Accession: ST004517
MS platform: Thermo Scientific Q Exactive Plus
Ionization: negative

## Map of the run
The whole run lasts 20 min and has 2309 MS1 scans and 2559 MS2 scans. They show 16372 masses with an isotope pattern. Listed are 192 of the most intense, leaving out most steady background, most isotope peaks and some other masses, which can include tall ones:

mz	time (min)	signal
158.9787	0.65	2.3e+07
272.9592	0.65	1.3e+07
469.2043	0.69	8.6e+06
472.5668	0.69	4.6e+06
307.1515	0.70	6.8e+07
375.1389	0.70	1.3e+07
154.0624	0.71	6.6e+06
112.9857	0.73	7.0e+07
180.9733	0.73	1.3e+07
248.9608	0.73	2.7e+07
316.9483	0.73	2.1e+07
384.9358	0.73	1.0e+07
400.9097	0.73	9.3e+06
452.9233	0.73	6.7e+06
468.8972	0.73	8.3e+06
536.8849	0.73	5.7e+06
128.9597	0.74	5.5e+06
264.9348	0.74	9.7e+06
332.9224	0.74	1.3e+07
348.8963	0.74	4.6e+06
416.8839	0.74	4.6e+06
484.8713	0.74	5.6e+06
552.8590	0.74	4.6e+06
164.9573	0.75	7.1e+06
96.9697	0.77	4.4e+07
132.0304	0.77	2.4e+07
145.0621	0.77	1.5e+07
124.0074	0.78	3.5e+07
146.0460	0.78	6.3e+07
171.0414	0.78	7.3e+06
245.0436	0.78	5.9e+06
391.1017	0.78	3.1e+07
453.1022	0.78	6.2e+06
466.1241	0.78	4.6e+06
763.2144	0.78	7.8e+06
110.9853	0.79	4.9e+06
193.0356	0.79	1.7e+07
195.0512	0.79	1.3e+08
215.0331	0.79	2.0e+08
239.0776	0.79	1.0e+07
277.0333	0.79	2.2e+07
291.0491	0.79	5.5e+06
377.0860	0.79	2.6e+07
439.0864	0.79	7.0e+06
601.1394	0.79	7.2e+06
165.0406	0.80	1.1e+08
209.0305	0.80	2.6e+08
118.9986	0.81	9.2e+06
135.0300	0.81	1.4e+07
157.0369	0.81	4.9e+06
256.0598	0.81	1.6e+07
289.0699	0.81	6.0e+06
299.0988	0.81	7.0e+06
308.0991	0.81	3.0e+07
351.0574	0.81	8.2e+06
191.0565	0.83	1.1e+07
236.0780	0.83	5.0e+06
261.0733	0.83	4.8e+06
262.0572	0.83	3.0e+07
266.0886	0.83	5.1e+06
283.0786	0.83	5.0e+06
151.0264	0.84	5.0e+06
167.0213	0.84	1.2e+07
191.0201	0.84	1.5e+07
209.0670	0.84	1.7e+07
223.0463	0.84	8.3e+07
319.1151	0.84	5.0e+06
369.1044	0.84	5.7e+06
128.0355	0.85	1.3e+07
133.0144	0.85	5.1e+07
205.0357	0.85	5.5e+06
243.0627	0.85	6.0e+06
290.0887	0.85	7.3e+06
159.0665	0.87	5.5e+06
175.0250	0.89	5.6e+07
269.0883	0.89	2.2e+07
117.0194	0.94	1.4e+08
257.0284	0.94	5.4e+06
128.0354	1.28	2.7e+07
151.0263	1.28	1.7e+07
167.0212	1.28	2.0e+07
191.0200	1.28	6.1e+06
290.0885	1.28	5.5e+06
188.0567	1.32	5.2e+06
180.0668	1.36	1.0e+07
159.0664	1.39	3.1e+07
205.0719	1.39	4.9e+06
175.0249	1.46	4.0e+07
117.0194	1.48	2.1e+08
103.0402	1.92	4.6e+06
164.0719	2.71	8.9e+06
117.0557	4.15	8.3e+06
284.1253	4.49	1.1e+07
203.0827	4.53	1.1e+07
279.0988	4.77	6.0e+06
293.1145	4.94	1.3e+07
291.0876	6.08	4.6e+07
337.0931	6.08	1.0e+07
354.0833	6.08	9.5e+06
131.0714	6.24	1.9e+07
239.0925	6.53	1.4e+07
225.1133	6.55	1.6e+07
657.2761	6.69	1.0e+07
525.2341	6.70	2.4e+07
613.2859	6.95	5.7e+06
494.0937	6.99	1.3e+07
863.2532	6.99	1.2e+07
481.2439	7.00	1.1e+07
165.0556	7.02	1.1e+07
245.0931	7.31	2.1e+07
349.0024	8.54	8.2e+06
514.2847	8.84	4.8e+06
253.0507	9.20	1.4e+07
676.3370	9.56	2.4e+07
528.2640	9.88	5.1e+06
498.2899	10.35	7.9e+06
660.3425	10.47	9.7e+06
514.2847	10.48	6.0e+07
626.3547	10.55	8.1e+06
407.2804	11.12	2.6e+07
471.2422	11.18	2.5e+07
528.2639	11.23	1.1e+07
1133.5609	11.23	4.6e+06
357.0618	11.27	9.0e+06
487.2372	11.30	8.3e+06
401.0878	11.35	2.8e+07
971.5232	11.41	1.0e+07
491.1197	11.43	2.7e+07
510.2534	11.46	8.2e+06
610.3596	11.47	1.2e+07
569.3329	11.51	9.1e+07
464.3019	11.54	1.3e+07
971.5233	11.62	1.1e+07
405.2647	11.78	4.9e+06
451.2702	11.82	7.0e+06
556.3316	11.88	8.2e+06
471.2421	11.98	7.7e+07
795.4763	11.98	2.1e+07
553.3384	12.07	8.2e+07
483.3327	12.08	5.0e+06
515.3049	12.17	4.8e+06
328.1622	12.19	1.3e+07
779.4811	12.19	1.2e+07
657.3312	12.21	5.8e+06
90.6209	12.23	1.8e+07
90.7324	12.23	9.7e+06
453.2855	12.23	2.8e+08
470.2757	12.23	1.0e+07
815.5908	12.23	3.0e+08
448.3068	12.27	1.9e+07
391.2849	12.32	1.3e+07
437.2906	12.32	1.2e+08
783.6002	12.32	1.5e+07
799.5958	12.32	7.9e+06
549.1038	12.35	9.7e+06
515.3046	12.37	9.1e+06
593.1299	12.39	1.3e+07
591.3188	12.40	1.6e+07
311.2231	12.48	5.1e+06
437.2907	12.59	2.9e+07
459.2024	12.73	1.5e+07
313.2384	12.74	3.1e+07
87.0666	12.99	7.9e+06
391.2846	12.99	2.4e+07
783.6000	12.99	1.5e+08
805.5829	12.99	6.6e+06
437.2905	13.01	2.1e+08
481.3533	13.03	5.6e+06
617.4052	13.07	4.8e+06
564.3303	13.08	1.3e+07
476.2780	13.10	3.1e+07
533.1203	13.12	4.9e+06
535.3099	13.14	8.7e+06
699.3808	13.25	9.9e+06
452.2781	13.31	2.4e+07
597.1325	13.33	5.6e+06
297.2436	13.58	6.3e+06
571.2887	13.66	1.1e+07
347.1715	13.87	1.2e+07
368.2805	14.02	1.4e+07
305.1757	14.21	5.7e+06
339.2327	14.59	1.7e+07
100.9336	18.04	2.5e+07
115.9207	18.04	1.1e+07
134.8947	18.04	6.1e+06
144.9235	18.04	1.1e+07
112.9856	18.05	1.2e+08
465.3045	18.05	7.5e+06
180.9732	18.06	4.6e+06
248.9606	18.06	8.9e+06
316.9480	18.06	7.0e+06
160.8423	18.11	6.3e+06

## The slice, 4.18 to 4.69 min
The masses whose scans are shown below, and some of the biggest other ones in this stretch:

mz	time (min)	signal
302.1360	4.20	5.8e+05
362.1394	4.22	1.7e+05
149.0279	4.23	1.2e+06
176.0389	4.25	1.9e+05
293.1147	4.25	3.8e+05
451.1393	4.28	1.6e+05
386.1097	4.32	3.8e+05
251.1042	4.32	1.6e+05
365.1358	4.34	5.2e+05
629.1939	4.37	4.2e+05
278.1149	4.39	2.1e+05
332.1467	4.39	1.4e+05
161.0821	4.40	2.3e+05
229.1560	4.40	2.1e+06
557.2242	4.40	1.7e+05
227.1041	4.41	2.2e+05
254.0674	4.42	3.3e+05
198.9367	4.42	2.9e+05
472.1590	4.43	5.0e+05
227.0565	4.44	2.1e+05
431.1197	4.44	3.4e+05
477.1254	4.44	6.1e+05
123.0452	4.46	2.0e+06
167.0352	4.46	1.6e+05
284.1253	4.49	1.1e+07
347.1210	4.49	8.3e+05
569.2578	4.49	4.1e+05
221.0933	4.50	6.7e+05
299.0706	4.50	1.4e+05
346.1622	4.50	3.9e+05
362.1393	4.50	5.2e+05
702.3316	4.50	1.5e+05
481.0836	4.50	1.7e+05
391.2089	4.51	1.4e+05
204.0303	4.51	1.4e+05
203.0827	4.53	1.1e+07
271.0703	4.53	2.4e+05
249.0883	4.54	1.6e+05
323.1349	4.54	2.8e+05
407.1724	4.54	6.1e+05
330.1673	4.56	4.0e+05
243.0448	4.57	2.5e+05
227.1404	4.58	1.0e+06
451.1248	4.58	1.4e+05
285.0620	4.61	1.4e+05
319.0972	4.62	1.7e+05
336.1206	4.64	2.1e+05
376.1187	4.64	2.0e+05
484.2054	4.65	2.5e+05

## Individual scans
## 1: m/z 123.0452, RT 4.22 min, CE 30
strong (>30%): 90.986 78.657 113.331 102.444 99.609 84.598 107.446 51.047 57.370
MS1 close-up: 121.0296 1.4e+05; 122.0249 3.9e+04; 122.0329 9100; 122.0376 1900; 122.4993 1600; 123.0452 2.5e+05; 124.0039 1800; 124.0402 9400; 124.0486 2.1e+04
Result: The ion is C7H7O2-. This scan alone may not settle the call. Much of the strong signal is not assigned to this ion.

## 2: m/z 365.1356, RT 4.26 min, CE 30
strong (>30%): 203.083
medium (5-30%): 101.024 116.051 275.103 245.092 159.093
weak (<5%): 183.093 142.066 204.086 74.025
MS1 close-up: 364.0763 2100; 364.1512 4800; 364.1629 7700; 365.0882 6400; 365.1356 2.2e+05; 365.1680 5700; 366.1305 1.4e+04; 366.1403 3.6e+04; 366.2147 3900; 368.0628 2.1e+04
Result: Likely formula C17H22N2O7 ([M-H]-, ion C17H21N2O7-). Class: Carboxylic acids and derivatives.
Chance of each structure for C17H22N2O7 [M-H]-: 1-beta-D-Glucopyranosyl-L-tryptophan, NC(Cc1cn(C2OC(CO)C(O)C(O)C2O)c2ccccc12)C(=O)O: 0.07 | N-(1-Deoxy-1-fructosyl)tryptophan, O=C(O)C(Cc1c[nH]c2ccccc12)NCC1(O)OC(CO)C(O)C1O: 0.05 | NC(Cc1c[nH]c2ccccc12)C(=O)OCC1OC(O)C(O)C(O)C1O: 0.05 | NC(Cc1c[nH]c2ccccc12)C(=O)OCC1OC(O)(CO)C(O)C1O: 0.03 | NC(Cc1c[nH]c2ccccc12)C(=O)OC1C(O)OC(CO)C(O)C1O: 0.03 | something else: 0.77
Assigned peaks: 101.024: C4H5O3- | 116.051: C8H6N- | 159.093: C10H11N2- | 183.093: C12H11N2- | 203.083: C11H11N2O2- | 245.092: C13H13N2O3- | 275.103: C14H15N2O4-

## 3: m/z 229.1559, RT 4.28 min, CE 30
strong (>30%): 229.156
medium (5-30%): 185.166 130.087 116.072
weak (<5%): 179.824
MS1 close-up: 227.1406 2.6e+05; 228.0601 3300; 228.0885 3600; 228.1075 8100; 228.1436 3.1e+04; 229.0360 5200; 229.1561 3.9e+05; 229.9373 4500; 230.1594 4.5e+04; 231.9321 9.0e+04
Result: Likely formula C11H22N2O3 ([M-H]-, ion C11H21N2O3-). Class: Carboxylic acids and derivatives.
Chance of each structure for C11H22N2O3 [M-H]-: Valylleucine, CC(C)CC(NC(=O)C(N)C(C)C)C(=O)O: 0.24 | ValylIsoleucine, CCC(C)C(NC(=O)C(N)C(C)C)C(=O)O: 0.15 | Leucylvaline, CC(C)CC(N)C(=O)NC(C(=O)O)C(C)C: 0.03 | something else: 0.58
Assigned peaks: 116.072: C5H10NO2- | 130.087: C6H12NO2- | 185.166: C10H21N2O- | 229.156: C11H21N2O3- precursor

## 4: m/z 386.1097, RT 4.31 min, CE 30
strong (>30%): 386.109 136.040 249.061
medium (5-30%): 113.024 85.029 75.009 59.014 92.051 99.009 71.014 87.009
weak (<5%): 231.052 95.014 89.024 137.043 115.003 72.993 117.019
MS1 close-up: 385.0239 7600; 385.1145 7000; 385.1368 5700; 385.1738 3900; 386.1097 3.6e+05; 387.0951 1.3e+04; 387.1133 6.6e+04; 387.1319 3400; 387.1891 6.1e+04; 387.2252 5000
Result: The ion is C16H20NO10-. Class: Organooxygen compounds.
Assigned peaks: 59.014: C2H3O2- | 71.014: C3H3O2- | 75.009: C2H3O3- | 85.029: C4H5O2- | 87.009: C3H3O3- | 89.024: C3H5O3- | 92.051: C6H6N- | 95.014: C5H3O2- | 99.009: C4H3O3- | 113.024: C5H5O3- | 136.040: C7H6NO2- | 231.052: C9H11O7- | 249.061: C9H13O8- | 386.109: C16H20NO10- precursor

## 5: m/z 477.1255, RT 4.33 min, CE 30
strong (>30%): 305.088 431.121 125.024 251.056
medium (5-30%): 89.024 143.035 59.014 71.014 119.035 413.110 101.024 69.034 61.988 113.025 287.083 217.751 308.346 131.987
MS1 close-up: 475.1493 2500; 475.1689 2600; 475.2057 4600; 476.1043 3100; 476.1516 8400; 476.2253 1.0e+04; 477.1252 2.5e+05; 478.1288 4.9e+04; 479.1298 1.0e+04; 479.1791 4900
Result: The ion is C19H25O14-.
Assigned peaks: 59.014: C2H3O2- | 69.034: C4H5O- | 71.014: C3H3O2- | 89.024: C3H5O3- | 101.024: C4H5O3- | 113.025: C5H5O3- | 119.035: C4H7O4- | 125.024: C6H5O3- | 143.035: C6H7O4- | 251.056: C12H11O6- | 305.088: C12H17O9- | 413.110: C18H21O11- | 431.121: C18H23O12-

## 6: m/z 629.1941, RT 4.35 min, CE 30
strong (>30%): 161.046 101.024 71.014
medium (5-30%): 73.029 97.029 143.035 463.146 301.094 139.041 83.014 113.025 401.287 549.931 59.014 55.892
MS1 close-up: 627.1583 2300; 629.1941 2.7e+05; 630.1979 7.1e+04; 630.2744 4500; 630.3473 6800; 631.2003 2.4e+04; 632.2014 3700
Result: Tentative composition C24H37O19-.
Chance of each structure for C24H38O19 [M-H]-: Agarose, OCC1OC(OC2C3COC2C(O)C(OC2C(O)C(CO)OC(OC4C5COC4C(O)C(O)O5)C2O)O3)C(O)C(O)C1O: 0.24 | Neoagarotetraose, OCC1OC(O)C(O)C(OC2OC3COC(C2O)C3OC2OC(CO)C(O)C(OC3OC4COC(C4O)C3O)C2O)C1O: 0.08 | something else: 0.68
Assigned peaks: 59.014: C2H3O2- | 71.014: C3H3O2- | 73.029: C3H5O2- | 83.014: C4H3O2- | 97.029: C5H5O2- | 101.024: C4H5O3- | 113.025: C5H5O3- | 139.041: C7H7O3- | 143.035: C6H7O4- | 161.046: C6H9O5- | 463.146: C19H27O13-

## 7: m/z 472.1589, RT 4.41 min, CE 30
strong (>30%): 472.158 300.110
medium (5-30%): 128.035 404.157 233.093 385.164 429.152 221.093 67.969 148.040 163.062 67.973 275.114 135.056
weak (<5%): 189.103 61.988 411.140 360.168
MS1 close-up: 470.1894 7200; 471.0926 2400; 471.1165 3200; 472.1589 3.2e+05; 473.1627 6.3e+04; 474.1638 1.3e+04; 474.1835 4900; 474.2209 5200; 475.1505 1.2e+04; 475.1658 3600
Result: The ion is C20H22N7O7-. Class: Carboxylic acids and derivatives.
Assigned peaks: 128.035: C5H6NO3- | 135.056: C7H7N2O- | 148.040: C8H6NO2- | 163.062: C7H7N4O- | 189.103: C11H13N2O- | 221.093: C11H13N2O3- | 233.093: C12H13N2O3- | 300.110: C14H14N5O3- | 360.168: C17H22N5O4- | 404.157: C18H22N5O6- | 429.152: C19H21N6O6- | 472.158: C20H22N7O7- precursor

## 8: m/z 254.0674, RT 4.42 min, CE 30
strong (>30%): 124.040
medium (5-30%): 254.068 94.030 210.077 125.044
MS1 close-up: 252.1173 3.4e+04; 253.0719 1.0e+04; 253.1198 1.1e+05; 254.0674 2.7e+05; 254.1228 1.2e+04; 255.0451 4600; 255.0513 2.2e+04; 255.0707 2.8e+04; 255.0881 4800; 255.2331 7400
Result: Likely formula C11H13NO6 ([M-H]-, ion C11H12NO6-).
Chance of each structure for C11H13NO6 [M-H]-: O=Cc1ccc(CO)n1C(CCC(=O)O)C(=O)O (in silico): 0.19 | 2-(3-hydroxy-2-methyl-4-oxo-1-pyridinyl)pentanedioic acid, Cc1c(O)c(=O)ccn1C(CCC(=O)O)C(=O)O: 0.03 | something else: 0.78
Assigned peaks: 94.030: C5H4NO- | 124.040: C6H6NO2- | 210.077: C10H12NO4- | 254.068: C11H12NO6- precursor

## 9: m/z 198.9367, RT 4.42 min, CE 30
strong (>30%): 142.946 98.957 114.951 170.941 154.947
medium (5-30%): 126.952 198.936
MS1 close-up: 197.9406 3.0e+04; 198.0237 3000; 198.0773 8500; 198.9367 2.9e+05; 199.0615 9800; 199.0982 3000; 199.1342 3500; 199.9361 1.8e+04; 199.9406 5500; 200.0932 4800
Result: Reads as inorganic or metal-containing ion.

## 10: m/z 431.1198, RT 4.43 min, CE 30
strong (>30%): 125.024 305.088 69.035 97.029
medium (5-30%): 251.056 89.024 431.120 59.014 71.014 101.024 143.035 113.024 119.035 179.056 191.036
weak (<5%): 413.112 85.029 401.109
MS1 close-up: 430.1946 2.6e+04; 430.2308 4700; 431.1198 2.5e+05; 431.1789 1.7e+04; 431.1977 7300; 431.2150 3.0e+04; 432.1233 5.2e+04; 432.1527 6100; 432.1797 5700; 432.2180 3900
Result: Appears at about the same time as scan 5, whose fragments include this mass, so it may be a piece formed before the scan. Without that clue: The ion is C18H23O12-.
Assigned peaks: 59.014: C2H3O2- | 69.035: C4H5O- | 71.014: C3H3O2- | 85.029: C4H5O2- | 89.024: C3H5O3- | 97.029: C5H5O2- | 101.024: C4H5O3- | 113.024: C5H5O3- | 119.035: C4H7O4- | 125.024: C6H5O3- | 143.035: C6H7O4- | 179.056: C6H11O6- | 191.036: C10H7O4- | 251.056: C12H11O6- | 305.088: C12H17O9- | 401.109: C17H21O11- | 431.120: C18H23O12- precursor

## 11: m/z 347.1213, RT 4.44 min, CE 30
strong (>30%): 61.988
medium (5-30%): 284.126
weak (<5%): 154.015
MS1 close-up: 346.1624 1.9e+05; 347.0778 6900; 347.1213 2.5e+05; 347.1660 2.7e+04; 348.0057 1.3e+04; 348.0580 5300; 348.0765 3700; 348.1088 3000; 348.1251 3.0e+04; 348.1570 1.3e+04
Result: Formula candidates: C12H19N4O8- 0.65.

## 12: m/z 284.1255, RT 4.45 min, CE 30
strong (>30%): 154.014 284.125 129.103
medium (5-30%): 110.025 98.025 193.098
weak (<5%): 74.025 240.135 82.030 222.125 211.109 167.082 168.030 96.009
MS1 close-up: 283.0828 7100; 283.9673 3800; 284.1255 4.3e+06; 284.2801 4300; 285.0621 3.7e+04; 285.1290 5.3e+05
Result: Tentative composition C12H18N3O5-. Class: Carboxylic acids and derivatives.
Assigned peaks: 74.025: C2H4NO2- | 98.025: C4H4NO2- | 110.025: C5H4NO2- | 129.103: C6H13N2O- | 154.014: C6H4NO4- | 193.098: C10H13N2O2- | 240.135: C11H18N3O3- | 284.125: C12H18N3O5- precursor

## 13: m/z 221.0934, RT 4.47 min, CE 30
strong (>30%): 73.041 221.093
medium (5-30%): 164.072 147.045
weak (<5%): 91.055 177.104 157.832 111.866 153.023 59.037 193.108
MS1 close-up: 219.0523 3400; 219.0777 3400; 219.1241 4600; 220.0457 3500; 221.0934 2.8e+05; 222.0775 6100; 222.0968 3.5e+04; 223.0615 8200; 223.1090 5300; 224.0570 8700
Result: The ion is C11H13N2O3-. Class: Carboxylic acids and derivatives.
Assigned peaks: 73.041: C2H5N2O- | 91.055: C7H7- | 147.045: C9H7O2- | 164.072: C9H10NO2- | 221.093: C11H13N2O3- precursor

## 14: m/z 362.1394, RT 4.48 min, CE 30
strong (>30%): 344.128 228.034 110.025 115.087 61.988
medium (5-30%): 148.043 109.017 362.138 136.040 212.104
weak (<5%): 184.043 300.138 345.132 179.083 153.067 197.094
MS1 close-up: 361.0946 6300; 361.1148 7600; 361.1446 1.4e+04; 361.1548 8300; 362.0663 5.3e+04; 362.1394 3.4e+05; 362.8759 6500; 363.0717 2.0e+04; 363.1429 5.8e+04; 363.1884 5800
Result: The ion is C14H24N3O6S-. Class: Polypeptides.
Assigned peaks: 109.017: C5H3NO2-• | 110.025: C5H4NO2- | 115.087: C5H11N2O- | 136.040: C7H6NO2- | 148.043: C5H10NO2S- | 184.043: C8H10NO2S- | 212.104: C9H14N3O3- | 228.034: C9H10NO4S- | 300.138: C13H22N3O3S- | 344.128: C14H22N3O5S- | 362.138: C14H24N3O6S- precursor

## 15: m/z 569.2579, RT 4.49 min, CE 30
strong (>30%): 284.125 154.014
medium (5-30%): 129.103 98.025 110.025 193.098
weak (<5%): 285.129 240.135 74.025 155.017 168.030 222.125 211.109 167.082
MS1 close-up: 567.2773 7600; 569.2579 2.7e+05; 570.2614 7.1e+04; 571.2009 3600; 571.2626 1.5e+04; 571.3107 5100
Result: Elutes with scan 12, and together they fit one molecule, C12H19N3O5, as [M-H]- there and [2M-H]- here. Without that clue: Possibly a dimer of the ion at 284.125.

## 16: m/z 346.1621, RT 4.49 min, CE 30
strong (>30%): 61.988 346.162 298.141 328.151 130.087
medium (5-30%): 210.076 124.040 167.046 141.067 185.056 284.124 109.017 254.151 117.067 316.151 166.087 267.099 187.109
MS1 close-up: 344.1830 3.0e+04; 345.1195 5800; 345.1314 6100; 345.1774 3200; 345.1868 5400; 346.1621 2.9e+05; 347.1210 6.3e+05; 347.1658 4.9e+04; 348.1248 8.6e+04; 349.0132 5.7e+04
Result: The ion is C14H24N3O7-.
Assigned peaks: 109.017: C5H3NO2-• | 117.067: C4H9N2O2- | 124.040: C6H6NO2- | 130.087: C6H12NO2- | 141.067: C6H9N2O2- | 166.087: C9H12NO2- | 167.046: C7H7N2O3- | 185.056: C7H9N2O4- | 187.109: C8H15N2O3- | 210.076: C10H12NO4- | 254.151: C12H20N3O3- | 267.099: C12H15N2O5- | 284.124: C12H18N3O5- | 298.141: C13H20N3O5- | 316.151: C13H22N3O6- | 328.151: C14H22N3O6- | 346.162: C14H24N3O7- precursor

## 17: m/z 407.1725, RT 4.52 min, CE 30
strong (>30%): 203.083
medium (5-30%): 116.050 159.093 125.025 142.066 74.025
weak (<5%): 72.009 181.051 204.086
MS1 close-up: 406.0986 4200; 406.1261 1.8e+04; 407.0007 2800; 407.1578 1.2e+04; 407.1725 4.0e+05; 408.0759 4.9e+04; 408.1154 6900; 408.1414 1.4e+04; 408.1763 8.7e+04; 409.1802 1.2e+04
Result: The ion is C22H23N4O4-. Class: Carboxylic acids and derivatives.
Assigned peaks: 74.025: C2H4NO2- | 116.050: C8H6N- | 125.025: C6H5O3- | 142.066: C10H8N- | 159.093: C10H11N2- | 203.083: C11H11N2O2-

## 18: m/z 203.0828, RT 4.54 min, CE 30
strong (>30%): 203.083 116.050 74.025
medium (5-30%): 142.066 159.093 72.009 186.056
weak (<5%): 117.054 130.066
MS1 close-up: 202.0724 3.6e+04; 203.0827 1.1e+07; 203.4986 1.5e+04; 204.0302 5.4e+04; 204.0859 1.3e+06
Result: C11H12N2O2, seen as [M-H]-. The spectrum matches Tryptophan, NC(Cc1c[nH]c2ccccc12)C(=O)O (MSI level 2). Regioisomers cannot be ruled out by MS2. Class: Organoheterocyclic compounds > Indoles and derivatives.
Assigned peaks: 72.009: C2H2NO2- | 74.025: C2H4NO2- glycinate | 116.050: C8H6N- (*c1c[nH]c2ccccc12) | 130.066: C9H8N- (*Cc1c[nH]c2ccccc12) | 142.066: C10H8N- | 159.093: C10H11N2- | 186.056: C11H8NO2- | 203.083: C11H11N2O2- precursor

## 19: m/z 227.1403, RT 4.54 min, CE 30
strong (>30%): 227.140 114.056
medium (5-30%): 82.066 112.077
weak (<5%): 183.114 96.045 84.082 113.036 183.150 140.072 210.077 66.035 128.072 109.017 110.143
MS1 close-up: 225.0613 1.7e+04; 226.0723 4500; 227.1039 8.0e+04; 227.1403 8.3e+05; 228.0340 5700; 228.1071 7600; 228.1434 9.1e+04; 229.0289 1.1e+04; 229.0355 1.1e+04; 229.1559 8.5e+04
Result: Likely Leucylproline, CC(C)CC(N)C(=O)N1CCCC1C(=O)O or a close isomer (C11H20N2O3, [M-H]-). Class: Carboxylic acids and derivatives.
Assigned peaks: 82.066: C5H8N- | 84.082: C5H10N- | 96.045: C5H6NO- | 112.077: C6H10NO- | 113.036: C4H5N2O2- | 114.056: C5H8NO2- | 140.072: C7H10NO2- | 183.114: C9H15N2O2- | 183.150: C10H19N2O- | 227.140: C11H19N2O3- precursor

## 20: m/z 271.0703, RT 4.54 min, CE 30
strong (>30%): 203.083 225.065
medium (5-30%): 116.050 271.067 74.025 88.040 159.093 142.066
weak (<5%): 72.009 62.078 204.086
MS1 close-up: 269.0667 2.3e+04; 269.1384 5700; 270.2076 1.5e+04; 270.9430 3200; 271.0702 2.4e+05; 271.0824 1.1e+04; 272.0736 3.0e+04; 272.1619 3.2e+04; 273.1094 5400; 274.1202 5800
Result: Comes out with scan 18, and the two masses fit one molecule, C11H12N2O2, as [M-H]- there and [M-H+HCOONa]- here. The ion is then C12H12N2NaO4-.
Assigned peaks: 74.025: C2H4NO2- | 88.040: C3H6NO2- | 116.050: C8H6N- | 142.066: C10H8N- | 159.093: C10H11N2- | 203.083: C11H11N2O2- | 225.065: C11H10N2NaO2- | 271.067: C12H12N2NaO4- precursor

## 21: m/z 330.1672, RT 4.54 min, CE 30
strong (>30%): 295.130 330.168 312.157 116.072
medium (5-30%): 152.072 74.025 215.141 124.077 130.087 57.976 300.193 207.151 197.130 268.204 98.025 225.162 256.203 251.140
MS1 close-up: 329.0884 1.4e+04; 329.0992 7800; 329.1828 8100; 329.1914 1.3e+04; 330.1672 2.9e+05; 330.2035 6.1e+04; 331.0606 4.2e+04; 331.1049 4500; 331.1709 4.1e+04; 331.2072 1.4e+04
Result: Tentatively Asp-Val-Val, CC(C)C(NC(=O)C(NC(=O)C(N)CC(=O)O)C(C)C)C(=O)O or a related isomer (C14H25N3O6, [M-H]-). Class: Polypeptides.
Assigned peaks: 74.025: C2H4NO2- | 98.025: C4H4NO2- | 116.072: C5H10NO2- | 124.077: C7H10NO- | 130.087: C6H12NO2- | 152.072: C8H10NO2- | 197.130: C10H17N2O2- | 207.151: C12H19N2O- | 225.162: C12H21N2O2- | 251.140: C13H19N2O3- | 295.130: C14H19N2O5- | 312.157: C14H22N3O5- | 330.168: C14H24N3O6- precursor

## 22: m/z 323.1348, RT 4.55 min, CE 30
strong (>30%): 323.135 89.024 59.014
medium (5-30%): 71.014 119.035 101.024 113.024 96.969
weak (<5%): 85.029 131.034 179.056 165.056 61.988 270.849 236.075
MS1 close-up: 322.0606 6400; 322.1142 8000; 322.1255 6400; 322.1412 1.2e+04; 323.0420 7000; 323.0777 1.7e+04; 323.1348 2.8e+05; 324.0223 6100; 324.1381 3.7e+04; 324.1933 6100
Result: The ion is C13H23O9-.
Assigned peaks: 59.014: C2H3O2- | 71.014: C3H3O2- | 85.029: C4H5O2- | 89.024: C3H5O3- | 101.024: C4H5O3- | 113.024: C5H5O3- | 119.035: C4H7O4- | 131.034: C5H7O4- | 165.056: C9H9O3- | 179.056: C6H11O6- | 323.135: C13H23O9- precursor

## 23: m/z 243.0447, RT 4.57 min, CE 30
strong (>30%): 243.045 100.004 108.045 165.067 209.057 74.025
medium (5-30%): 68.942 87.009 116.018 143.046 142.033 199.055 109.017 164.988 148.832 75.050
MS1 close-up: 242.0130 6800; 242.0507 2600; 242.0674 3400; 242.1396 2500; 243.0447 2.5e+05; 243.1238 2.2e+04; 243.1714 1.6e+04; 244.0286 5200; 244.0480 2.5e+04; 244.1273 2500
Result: Likely formula C9H12N2O4S ([M-H]-, ion C9H11N2O4S-). Class: Carboxylic acids and derivatives.
Chance of each structure for C9H12N2O4S [M-H]-: O=C(O)CNC(=O)C1CSC2CCC(=O)N21 (in silico): 0.20 | something else: 0.80
Assigned peaks: 74.025: C2H4NO2- | 87.009: C3H3O3- | 100.004: C3H2NO3- | 108.045: C6H6NO- | 109.017: C5H3NO2-• | 116.018: C4H6NOS- | 142.033: C6H8NOS- | 143.046: C5H7N2O3- | 165.067: C8H9N2O2- | 199.055: C8H11N2O2S- | 209.057: C9H9N2O4- | 243.045: C9H11N2O4S- precursor

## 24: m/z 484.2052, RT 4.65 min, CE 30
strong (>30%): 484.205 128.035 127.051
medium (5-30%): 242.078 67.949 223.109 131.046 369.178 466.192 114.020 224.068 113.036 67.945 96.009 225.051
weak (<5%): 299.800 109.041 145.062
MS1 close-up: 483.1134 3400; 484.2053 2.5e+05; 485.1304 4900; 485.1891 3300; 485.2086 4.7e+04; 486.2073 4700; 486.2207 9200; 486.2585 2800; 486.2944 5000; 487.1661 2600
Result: No annotation.

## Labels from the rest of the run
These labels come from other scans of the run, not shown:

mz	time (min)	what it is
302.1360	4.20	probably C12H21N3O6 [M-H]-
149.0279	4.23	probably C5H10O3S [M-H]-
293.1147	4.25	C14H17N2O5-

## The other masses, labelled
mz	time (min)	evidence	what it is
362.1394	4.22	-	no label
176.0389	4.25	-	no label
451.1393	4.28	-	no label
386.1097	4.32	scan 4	C16H20NO10-
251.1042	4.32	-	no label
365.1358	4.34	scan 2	probably C17H22N2O7 [M-H]-
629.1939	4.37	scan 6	tentatively C24H37O19-
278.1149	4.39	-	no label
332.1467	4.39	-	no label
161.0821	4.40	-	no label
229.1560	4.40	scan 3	probably C11H22N2O3 [M-H]-
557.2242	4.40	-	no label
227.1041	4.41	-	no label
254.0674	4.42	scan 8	probably C11H13NO6 [M-H]-
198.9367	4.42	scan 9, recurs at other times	probably an inorganic or metal-containing ion (perhaps background, or a peak's tail)
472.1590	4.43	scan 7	C20H22N7O7-
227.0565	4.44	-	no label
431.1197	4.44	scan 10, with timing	C18H23O12-, probably an in-source fragment of the molecule that gives 477.1254 (C19H25O14-)
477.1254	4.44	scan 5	C19H25O14-
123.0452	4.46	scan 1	probably C7H7O2- (the spectrum may be mixed)
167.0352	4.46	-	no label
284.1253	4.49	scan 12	tentatively C12H18N3O5-, which with 347.1210 and 569.2578 fits [M-H]- of C12H19N3O5
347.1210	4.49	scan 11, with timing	probably [M+NO3]- of the molecule that gives 284.1253 (tentatively C12H19N3O5)
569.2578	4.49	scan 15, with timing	probably [2M-H]- of the molecule that gives 284.1253 (tentatively C12H19N3O5)
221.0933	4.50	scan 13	C11H13N2O3-
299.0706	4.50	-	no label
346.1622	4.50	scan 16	C14H24N3O7-
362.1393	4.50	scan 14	C14H24N3O6S-
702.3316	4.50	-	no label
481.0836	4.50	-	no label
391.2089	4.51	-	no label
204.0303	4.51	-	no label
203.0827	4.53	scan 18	putatively Tryptophan, C11H12N2O2 [M-H]-
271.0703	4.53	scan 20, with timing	probably [M-H+HCOONa]- of the molecule that gives 203.0827 (putatively Tryptophan)
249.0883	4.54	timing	probably [M+HCOO]- of the molecule that gives 203.0827 (putatively Tryptophan)
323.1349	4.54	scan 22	C13H23O9-
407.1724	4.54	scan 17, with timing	probably [2M-H]- of the molecule that gives 203.0827 (putatively Tryptophan)
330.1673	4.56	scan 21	tentatively Asp-Val-Val or an isomer, C14H25N3O6 [M-H]-
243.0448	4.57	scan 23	probably C9H12N2O4S [M-H]-
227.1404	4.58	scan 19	likely Leucylproline or an isomer, C11H20N2O3 [M-H]-
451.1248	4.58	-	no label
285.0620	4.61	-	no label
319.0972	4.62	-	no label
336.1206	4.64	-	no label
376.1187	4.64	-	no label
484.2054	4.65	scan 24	no label

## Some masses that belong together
- At 4.49 min, 3 masses probably come from one molecule, C12H19N3O5: 284.1253 [M-H]-, 347.1210 [M+NO3]- and 569.2578 [2M-H]-.
- At 4.53 min, 4 masses probably come from one molecule, putatively Tryptophan (C11H12N2O2): 203.0827 [M-H]-, 249.0883 [M+HCOO]-, 271.0703 [M-H+HCOONa]- and 407.1724 [2M-H]-.